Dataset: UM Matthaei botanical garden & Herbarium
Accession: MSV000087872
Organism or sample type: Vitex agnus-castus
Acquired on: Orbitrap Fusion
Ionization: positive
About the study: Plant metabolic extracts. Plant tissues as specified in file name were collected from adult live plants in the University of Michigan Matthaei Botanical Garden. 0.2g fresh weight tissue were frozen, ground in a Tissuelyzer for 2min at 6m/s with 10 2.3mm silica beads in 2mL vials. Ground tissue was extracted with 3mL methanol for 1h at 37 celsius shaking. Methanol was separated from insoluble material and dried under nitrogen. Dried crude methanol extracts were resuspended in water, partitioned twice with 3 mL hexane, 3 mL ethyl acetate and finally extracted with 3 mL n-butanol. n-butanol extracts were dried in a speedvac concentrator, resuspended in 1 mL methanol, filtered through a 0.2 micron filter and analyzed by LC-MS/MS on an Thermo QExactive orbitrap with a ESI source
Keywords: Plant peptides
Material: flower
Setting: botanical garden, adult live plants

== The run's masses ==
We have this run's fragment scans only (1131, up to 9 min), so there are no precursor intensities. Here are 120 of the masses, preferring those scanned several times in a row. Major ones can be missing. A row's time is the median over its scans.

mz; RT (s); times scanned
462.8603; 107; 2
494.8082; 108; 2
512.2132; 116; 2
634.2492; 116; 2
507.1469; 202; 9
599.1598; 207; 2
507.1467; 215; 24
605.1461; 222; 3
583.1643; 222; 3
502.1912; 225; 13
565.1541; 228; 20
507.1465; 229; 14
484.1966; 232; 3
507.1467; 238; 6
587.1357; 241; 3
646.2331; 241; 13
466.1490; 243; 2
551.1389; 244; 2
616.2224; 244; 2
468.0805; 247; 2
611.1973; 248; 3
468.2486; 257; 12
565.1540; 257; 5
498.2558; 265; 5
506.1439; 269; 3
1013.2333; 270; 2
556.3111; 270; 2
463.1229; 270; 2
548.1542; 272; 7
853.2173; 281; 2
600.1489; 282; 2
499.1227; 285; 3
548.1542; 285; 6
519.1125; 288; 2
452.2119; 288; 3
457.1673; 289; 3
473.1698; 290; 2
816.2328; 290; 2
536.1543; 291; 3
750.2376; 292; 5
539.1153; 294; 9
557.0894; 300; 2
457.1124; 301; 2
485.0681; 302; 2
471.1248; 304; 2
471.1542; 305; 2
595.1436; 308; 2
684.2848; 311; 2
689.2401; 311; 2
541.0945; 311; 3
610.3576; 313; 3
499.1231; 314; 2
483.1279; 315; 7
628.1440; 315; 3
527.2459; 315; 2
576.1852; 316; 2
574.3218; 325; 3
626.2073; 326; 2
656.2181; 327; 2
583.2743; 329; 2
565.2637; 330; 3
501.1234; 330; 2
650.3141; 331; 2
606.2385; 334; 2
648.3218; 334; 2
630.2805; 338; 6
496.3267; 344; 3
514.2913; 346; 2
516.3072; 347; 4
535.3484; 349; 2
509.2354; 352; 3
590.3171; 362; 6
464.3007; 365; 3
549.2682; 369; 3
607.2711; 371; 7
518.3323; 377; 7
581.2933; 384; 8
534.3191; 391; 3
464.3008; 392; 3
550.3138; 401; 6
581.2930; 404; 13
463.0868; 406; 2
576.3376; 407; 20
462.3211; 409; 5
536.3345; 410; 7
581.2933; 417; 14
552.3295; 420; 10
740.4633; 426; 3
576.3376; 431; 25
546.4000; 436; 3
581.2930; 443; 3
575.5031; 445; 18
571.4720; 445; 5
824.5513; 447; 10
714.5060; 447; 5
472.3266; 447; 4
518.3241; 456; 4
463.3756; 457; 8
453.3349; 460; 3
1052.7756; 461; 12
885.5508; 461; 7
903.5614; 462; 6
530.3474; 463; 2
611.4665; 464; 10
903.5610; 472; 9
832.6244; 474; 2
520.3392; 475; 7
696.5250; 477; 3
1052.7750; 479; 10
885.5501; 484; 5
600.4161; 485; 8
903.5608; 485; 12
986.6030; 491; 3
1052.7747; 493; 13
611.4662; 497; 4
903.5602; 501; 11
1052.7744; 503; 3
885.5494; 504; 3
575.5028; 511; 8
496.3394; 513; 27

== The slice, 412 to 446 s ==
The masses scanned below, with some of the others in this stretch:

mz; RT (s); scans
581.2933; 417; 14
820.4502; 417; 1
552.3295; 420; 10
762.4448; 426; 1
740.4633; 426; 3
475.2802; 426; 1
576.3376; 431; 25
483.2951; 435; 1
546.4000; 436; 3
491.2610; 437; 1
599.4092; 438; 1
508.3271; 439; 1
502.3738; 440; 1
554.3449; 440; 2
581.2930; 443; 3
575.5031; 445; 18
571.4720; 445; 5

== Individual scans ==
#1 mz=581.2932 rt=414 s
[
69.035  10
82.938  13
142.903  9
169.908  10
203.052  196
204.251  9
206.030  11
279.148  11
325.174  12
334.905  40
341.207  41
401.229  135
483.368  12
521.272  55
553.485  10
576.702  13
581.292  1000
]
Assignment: The ion is C28H46NaO11+. A better scan would help confirm this.
Structure candidates for C28H46O11 [M+Na]+, most likely first: CC(=O)OCC(O)C1(C)C=C2C(OO)CC3C(C)(C)C(OC4OC(CO)C(O)C(O)C4O)CCC3(C)C2CC1: 11%; CC(=O)OCC(O)C1(C)CCC2C(=CCC3C(C)(C)C(OC4OC(CO)C(O)C(O)C4O)CCC23C)C1OO: 4%; none of these: 85%
Peaks: m/z 203.052 C6H12NaO6+; m/z 341.207 C20H30NaO3+; m/z 401.229 C22H34NaO5+; m/z 521.272 C26H42NaO9+ (loss of C2H4O2); m/z 581.292 precursor

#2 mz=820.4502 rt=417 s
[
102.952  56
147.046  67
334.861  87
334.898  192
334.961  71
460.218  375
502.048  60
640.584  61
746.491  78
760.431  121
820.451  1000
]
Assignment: Ion formula probably C42H68NaO14+. The selected precursor is its M+1 isotope peak.

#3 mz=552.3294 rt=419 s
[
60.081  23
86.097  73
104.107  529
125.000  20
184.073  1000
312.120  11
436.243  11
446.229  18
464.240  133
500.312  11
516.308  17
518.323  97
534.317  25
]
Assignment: Tentatively the lipid LPC 18:2;O2 (C26H50NO9P, [M+H]+).
Peaks: m/z 86.097 C5H12N+; m/z 104.107 C5H14NO+; m/z 184.073 C5H15NO4P+; m/z 464.240 C21H39NO8P+ (loss of C5H12O)

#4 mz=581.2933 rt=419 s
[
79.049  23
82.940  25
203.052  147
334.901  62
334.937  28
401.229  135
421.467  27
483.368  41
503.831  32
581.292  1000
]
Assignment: Ion formula probably C28H46NaO11+.
Peaks: m/z 203.052 C6H12NaO6+; m/z 401.229 C22H34NaO5+; m/z 581.292 precursor

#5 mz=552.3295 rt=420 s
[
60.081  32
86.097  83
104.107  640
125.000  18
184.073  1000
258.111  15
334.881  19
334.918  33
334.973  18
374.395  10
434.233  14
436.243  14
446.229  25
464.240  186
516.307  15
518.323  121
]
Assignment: Tentatively the lipid LPC 18:2;O2 (C26H50NO9P, [M+H]+).
Peaks: m/z 86.097 C5H12N+; m/z 104.107 C5H14NO+; m/z 184.073 C5H15NO4P+; m/z 464.240 C21H39NO8P+ (loss of C5H12O)

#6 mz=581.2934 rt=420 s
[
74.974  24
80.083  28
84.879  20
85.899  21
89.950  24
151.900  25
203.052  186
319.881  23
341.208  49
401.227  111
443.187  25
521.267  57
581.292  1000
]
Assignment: The ion is C28H46NaO11+. A better scan would help confirm this.

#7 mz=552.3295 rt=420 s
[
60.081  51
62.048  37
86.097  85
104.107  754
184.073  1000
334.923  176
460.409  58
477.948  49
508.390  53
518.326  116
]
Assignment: Tentatively the lipid LPC 18:2;O2 (C26H50NO9P, [M+H]+).
Peaks: m/z 60.081 C3H10N+; m/z 86.097 C5H12N+; m/z 104.107 C5H14NO+; m/z 184.073 C5H15NO4P+

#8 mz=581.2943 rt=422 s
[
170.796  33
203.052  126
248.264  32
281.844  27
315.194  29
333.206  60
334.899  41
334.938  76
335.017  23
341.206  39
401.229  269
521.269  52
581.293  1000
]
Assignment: The ion is C28H46NaO11+. A better scan would help confirm this.
Structure candidates for C28H46O11 [M+Na]+, most likely first: CC(=O)OCC(O)C1(C)C=C2C(OO)CC3C(C)(C)C(OC4OC(CO)C(O)C(O)C4O)CCC3(C)C2CC1: 11%; CC(=O)OCC(O)C1(C)CCC2C(=CCC3C(C)(C)C(OC4OC(CO)C(O)C(O)C4O)CCC23C)C1OO: 4%; none of these: 85%
Peaks: m/z 203.052 C6H12NaO6+; m/z 333.206 C20H29O4+; m/z 401.229 C22H34NaO5+; m/z 581.293 precursor

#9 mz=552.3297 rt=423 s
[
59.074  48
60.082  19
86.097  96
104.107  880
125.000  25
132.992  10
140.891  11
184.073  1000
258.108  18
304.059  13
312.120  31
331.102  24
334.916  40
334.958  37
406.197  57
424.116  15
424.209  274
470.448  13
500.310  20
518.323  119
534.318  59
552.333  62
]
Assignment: Tentatively the lipid LPC 18:2;O2 (C26H50NO9P, [M+H]+).
Peaks: m/z 86.097 C5H12N+; m/z 104.107 C5H14NO+; m/z 184.073 C5H15NO4P+; m/z 406.197 C18H33NO7P+; m/z 424.209 C18H35NO8P+; m/z 534.318 C26H49NO8P+ (loss of H2O); m/z 552.333 precursor

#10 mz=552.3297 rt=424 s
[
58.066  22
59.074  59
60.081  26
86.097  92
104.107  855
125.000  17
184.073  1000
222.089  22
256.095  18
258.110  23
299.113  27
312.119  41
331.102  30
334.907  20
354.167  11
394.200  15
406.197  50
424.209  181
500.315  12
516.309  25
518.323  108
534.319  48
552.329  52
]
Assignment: Tentatively the lipid LPC 18:2;O2 (C26H50NO9P, [M+H]+).
Peaks: m/z 86.097 C5H12N+; m/z 104.107 C5H14NO+; m/z 184.073 C5H15NO4P+; m/z 312.119 C11H23NO7P+; m/z 406.197 C18H33NO7P+; m/z 424.209 C18H35NO8P+; m/z 534.319 C26H49NO8P+ (loss of H2O); m/z 552.329 precursor

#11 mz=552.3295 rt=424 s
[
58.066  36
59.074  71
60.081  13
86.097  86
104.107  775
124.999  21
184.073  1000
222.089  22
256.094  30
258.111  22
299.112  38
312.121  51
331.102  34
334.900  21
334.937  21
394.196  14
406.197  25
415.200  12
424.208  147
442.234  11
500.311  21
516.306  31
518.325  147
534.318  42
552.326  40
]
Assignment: Tentatively the lipid LPC 18:2;O2 (C26H50NO9P, [M+H]+).
Peaks: m/z 86.097 C5H12N+; m/z 104.107 C5H14NO+; m/z 184.073 C5H15NO4P+; m/z 312.121 C11H23NO7P+; m/z 424.208 C18H35NO8P+; m/z 534.318 C26H49NO8P+ (loss of H2O); m/z 552.326 precursor

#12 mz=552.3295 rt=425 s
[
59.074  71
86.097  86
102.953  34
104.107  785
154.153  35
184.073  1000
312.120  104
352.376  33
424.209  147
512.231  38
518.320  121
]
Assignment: Tentatively the lipid LPC 18:2;O2 (C26H50NO9P, [M+H]+).
Peaks: m/z 86.097 C5H12N+; m/z 104.107 C5H14NO+; m/z 184.073 C5H15NO4P+; m/z 312.120 C11H23NO7P+; m/z 424.209 C18H35NO8P+

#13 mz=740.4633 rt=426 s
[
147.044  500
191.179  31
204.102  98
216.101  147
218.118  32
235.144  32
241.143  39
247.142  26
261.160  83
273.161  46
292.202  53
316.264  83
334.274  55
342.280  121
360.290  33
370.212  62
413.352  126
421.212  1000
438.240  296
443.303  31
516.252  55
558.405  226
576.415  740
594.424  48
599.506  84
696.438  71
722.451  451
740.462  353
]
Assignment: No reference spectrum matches. Formula candidates: C45H62N3O6+ 0.25. Losses from the precursor: H2O to 722.451.

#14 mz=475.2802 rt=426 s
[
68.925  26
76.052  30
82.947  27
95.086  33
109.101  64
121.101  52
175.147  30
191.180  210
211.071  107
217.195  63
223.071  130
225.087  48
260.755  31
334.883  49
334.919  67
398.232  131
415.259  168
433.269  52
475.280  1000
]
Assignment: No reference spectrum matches. Formula candidates: C26H39N2O6+ 0.39. Losses from the precursor: C2H2O to 433.269, C2H4O2 to 415.259. Low-mass fragments fit 121.101 C9H13+, 109.101 C8H13+, 95.086 C7H11+.

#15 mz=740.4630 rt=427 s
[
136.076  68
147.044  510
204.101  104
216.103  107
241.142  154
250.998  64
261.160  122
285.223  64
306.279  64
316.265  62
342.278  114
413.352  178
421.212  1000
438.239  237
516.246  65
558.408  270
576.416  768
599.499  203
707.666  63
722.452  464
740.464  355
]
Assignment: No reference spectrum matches. Formula candidates: C45H62N3O6+ 0.54. The first would be C45H61N3O6 as [M+H]+. Under C45H62N3O6+: peaks explained: 722.452 C45H60N3O5+, 576.416 C36H54N3O3+, 438.239 C25H32N3O4+, 421.212 C25H29N2O4+, 413.352 C27H45N2O+, 342.278 C23H36NO+, 316.265 C21H34NO+, 306.279 C20H36NO+, 285.223 C20H29O+, 261.160 C15H21N2O2+, 216.103 C13H14NO2+, 204.101 C12H14NO2+, 147.044 C9H7O2+, 136.076 C8H10NO+. Losses from the precursor: H2O to 722.452.

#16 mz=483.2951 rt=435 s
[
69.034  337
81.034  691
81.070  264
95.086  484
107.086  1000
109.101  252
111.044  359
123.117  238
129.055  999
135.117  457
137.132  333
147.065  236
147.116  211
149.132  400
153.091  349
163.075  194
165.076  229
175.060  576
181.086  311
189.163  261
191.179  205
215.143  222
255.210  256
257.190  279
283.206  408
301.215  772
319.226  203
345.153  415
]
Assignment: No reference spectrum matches. Formula candidates: C26H43O8+ 0.82. Under C26H43O8+: assigned ions: 345.153 C16H25O8+, 319.226 C20H31O3+, 301.215 C20H29O2+, 257.190 C18H25O+, 255.210 C19H27+, 215.143 C15H19O+, 191.179 C14H23+, 189.163 C14H21+, 181.086 C10H13O3+, 175.060 C7H11O5+, 165.076 C6H13O5+, 163.075 C10H11O2+, 153.091 C9H13O2+, 149.132 C11H17+, 147.116 C11H15+, 147.065 C6H11O4+, 137.132 C10H17+, 135.117 C10H15+, 129.055 C6H9O3+, 123.117 C9H15+, 111.044 C6H7O2+, 109.101 C8H13+, 107.086 C8H11+, 95.086 C7H11+, 81.070 C6H9+, 81.034 C5H5O+, 69.034 C4H5O+.

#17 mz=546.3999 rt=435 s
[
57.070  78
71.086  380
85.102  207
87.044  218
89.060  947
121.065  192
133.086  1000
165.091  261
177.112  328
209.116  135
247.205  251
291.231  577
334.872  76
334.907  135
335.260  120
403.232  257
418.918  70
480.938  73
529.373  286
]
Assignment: Tentatively CCCCCCCCCc1ccc(OCCOCCOCCOCCOCCOCCOCCO)cc1 or a related isomer (C29H52O8, [M+NH4]+). Likely class: Benzene and substituted derivatives.
Structure candidates for C29H52O8 [M+NH4]+, most likely first: CCCCCCCCCc1ccc(OCCOCCOCCOCCOCCOCCOCCO)cc1: 21%; CCCCCCC(C)(C)c1ccc(OCCOCCOCCOCCOCCOCCOCCO)cc1: 18%; none of these: 61%
Peaks: m/z 57.070 C4H9+; m/z 71.086 C5H11+; m/z 85.102 C6H13+; m/z 87.044 C4H7O2+; m/z 121.065 C8H9O+; m/z 165.091 C10H13O2+; m/z 247.205 C17H27O+; m/z 291.231 C19H31O2+; m/z 403.232 C20H35O8+; m/z 529.373 C29H53O8+ (loss of NH3)

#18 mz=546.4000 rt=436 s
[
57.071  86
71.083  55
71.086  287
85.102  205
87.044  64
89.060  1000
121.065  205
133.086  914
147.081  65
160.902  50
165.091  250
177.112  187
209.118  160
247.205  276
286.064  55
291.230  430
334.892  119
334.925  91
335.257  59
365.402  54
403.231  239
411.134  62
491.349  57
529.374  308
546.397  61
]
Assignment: Tentatively CCCCCCCCCc1ccc(OCCOCCOCCOCCOCCOCCOCCO)cc1 or a related isomer (C29H52O8, [M+NH4]+). Likely class: Benzene and substituted derivatives.
Structure candidates for C29H52O8 [M+NH4]+, most likely first: CCCCCCCCCc1ccc(OCCOCCOCCOCCOCCOCCOCCO)cc1: 21%; CCCCCCC(C)(C)c1ccc(OCCOCCOCCOCCOCCOCCOCCO)cc1: 18%; none of these: 61%
Peaks: m/z 57.071 C4H9+; m/z 71.086 C5H11+; m/z 85.102 C6H13+; m/z 87.044 C4H7O2+; m/z 121.065 C8H9O+; m/z 147.081 C10H11O+; m/z 165.091 C10H13O2+; m/z 209.118 C12H17O3+; m/z 247.205 C17H27O+; m/z 403.231 C20H35O8+; m/z 529.374 C29H53O8+ (loss of NH3); m/z 546.397 precursor

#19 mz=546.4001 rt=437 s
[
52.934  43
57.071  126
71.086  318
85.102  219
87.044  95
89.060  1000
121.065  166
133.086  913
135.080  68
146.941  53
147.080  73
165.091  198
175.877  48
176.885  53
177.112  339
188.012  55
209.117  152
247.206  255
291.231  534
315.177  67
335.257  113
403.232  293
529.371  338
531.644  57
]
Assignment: Tentatively CCCCCCCCCc1ccc(OCCOCCOCCOCCOCCOCCOCCO)cc1 or a related isomer (C29H52O8, [M+NH4]+). Likely class: Benzene and substituted derivatives.
Structure candidates for C29H52O8 [M+NH4]+, most likely first: CCCCCCCCCc1ccc(OCCOCCOCCOCCOCCOCCOCCO)cc1: 22%; CCCCCCC(C)(C)c1ccc(OCCOCCOCCOCCOCCOCCOCCO)cc1: 18%; none of these: 60%
Peaks: m/z 57.071 C4H9+; m/z 71.086 C5H11+; m/z 85.102 C6H13+; m/z 87.044 C4H7O2+; m/z 121.065 C8H9O+; m/z 135.080 C9H11O+; m/z 147.080 C10H11O+; m/z 165.091 C10H13O2+; m/z 209.117 C12H17O3+; m/z 247.206 C17H27O+; m/z 291.231 C19H31O2+; m/z 403.232 C20H35O8+

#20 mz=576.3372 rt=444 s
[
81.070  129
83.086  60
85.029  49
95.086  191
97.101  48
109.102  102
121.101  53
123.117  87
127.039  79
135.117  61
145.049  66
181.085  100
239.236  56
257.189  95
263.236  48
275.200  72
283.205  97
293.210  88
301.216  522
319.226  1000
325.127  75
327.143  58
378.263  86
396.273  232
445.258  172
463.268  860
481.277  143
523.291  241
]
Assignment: The ion is C28H50NO11+.
Peaks: m/z 81.070 C6H9+; m/z 83.086 C6H11+; m/z 85.029 C4H5O2+; m/z 95.086 C7H11+; m/z 97.101 C7H13+; m/z 109.102 C8H13+; m/z 121.101 C9H13+; m/z 123.117 C9H15+; m/z 127.039 C6H7O3+; m/z 135.117 C10H15+; m/z 145.049 C6H9O4+; m/z 181.085 C10H13O3+; m/z 239.236 C16H31O+; m/z 257.189 C18H25O+; m/z 263.236 C18H31O+; m/z 275.200 C18H27O2+; m/z 283.205 C20H27O+; m/z 293.210 C18H29O3+; m/z 301.216 C20H29O2+; m/z 319.226 C20H31O3+; m/z 327.143 C16H23O7+; m/z 378.263 C22H36NO4+; m/z 396.273 C22H38NO5+; m/z 445.258 C26H37O6+; m/z 463.268 C26H39O7+; m/z 481.277 C26H41O8+; m/z 523.291 C28H43O9+ (loss of 2 H2O + NH3)

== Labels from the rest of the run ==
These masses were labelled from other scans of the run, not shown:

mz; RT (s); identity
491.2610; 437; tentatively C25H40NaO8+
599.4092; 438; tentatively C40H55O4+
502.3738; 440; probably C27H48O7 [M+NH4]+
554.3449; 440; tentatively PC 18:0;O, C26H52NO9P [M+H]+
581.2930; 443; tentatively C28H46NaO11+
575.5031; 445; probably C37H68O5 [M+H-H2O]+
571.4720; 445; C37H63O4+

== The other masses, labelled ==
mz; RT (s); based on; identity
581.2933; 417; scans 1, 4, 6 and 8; probably C28H46NaO11+
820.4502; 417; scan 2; perhaps an isotope peak of C42H68NaO14+
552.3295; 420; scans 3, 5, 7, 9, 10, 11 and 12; tentatively LPC 18:2;O2, C26H50NO9P [M+H]+
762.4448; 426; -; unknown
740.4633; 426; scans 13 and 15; unknown
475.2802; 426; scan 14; unknown
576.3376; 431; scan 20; C28H50NO11+
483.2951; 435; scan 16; unknown
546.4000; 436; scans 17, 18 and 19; tentatively CCCCCCCCCc1ccc(OCCOCCOCCOCCOCCOCCOCCO)cc1 or an isomer, C29H52O8 [M+NH4]+, usually a lab contaminant
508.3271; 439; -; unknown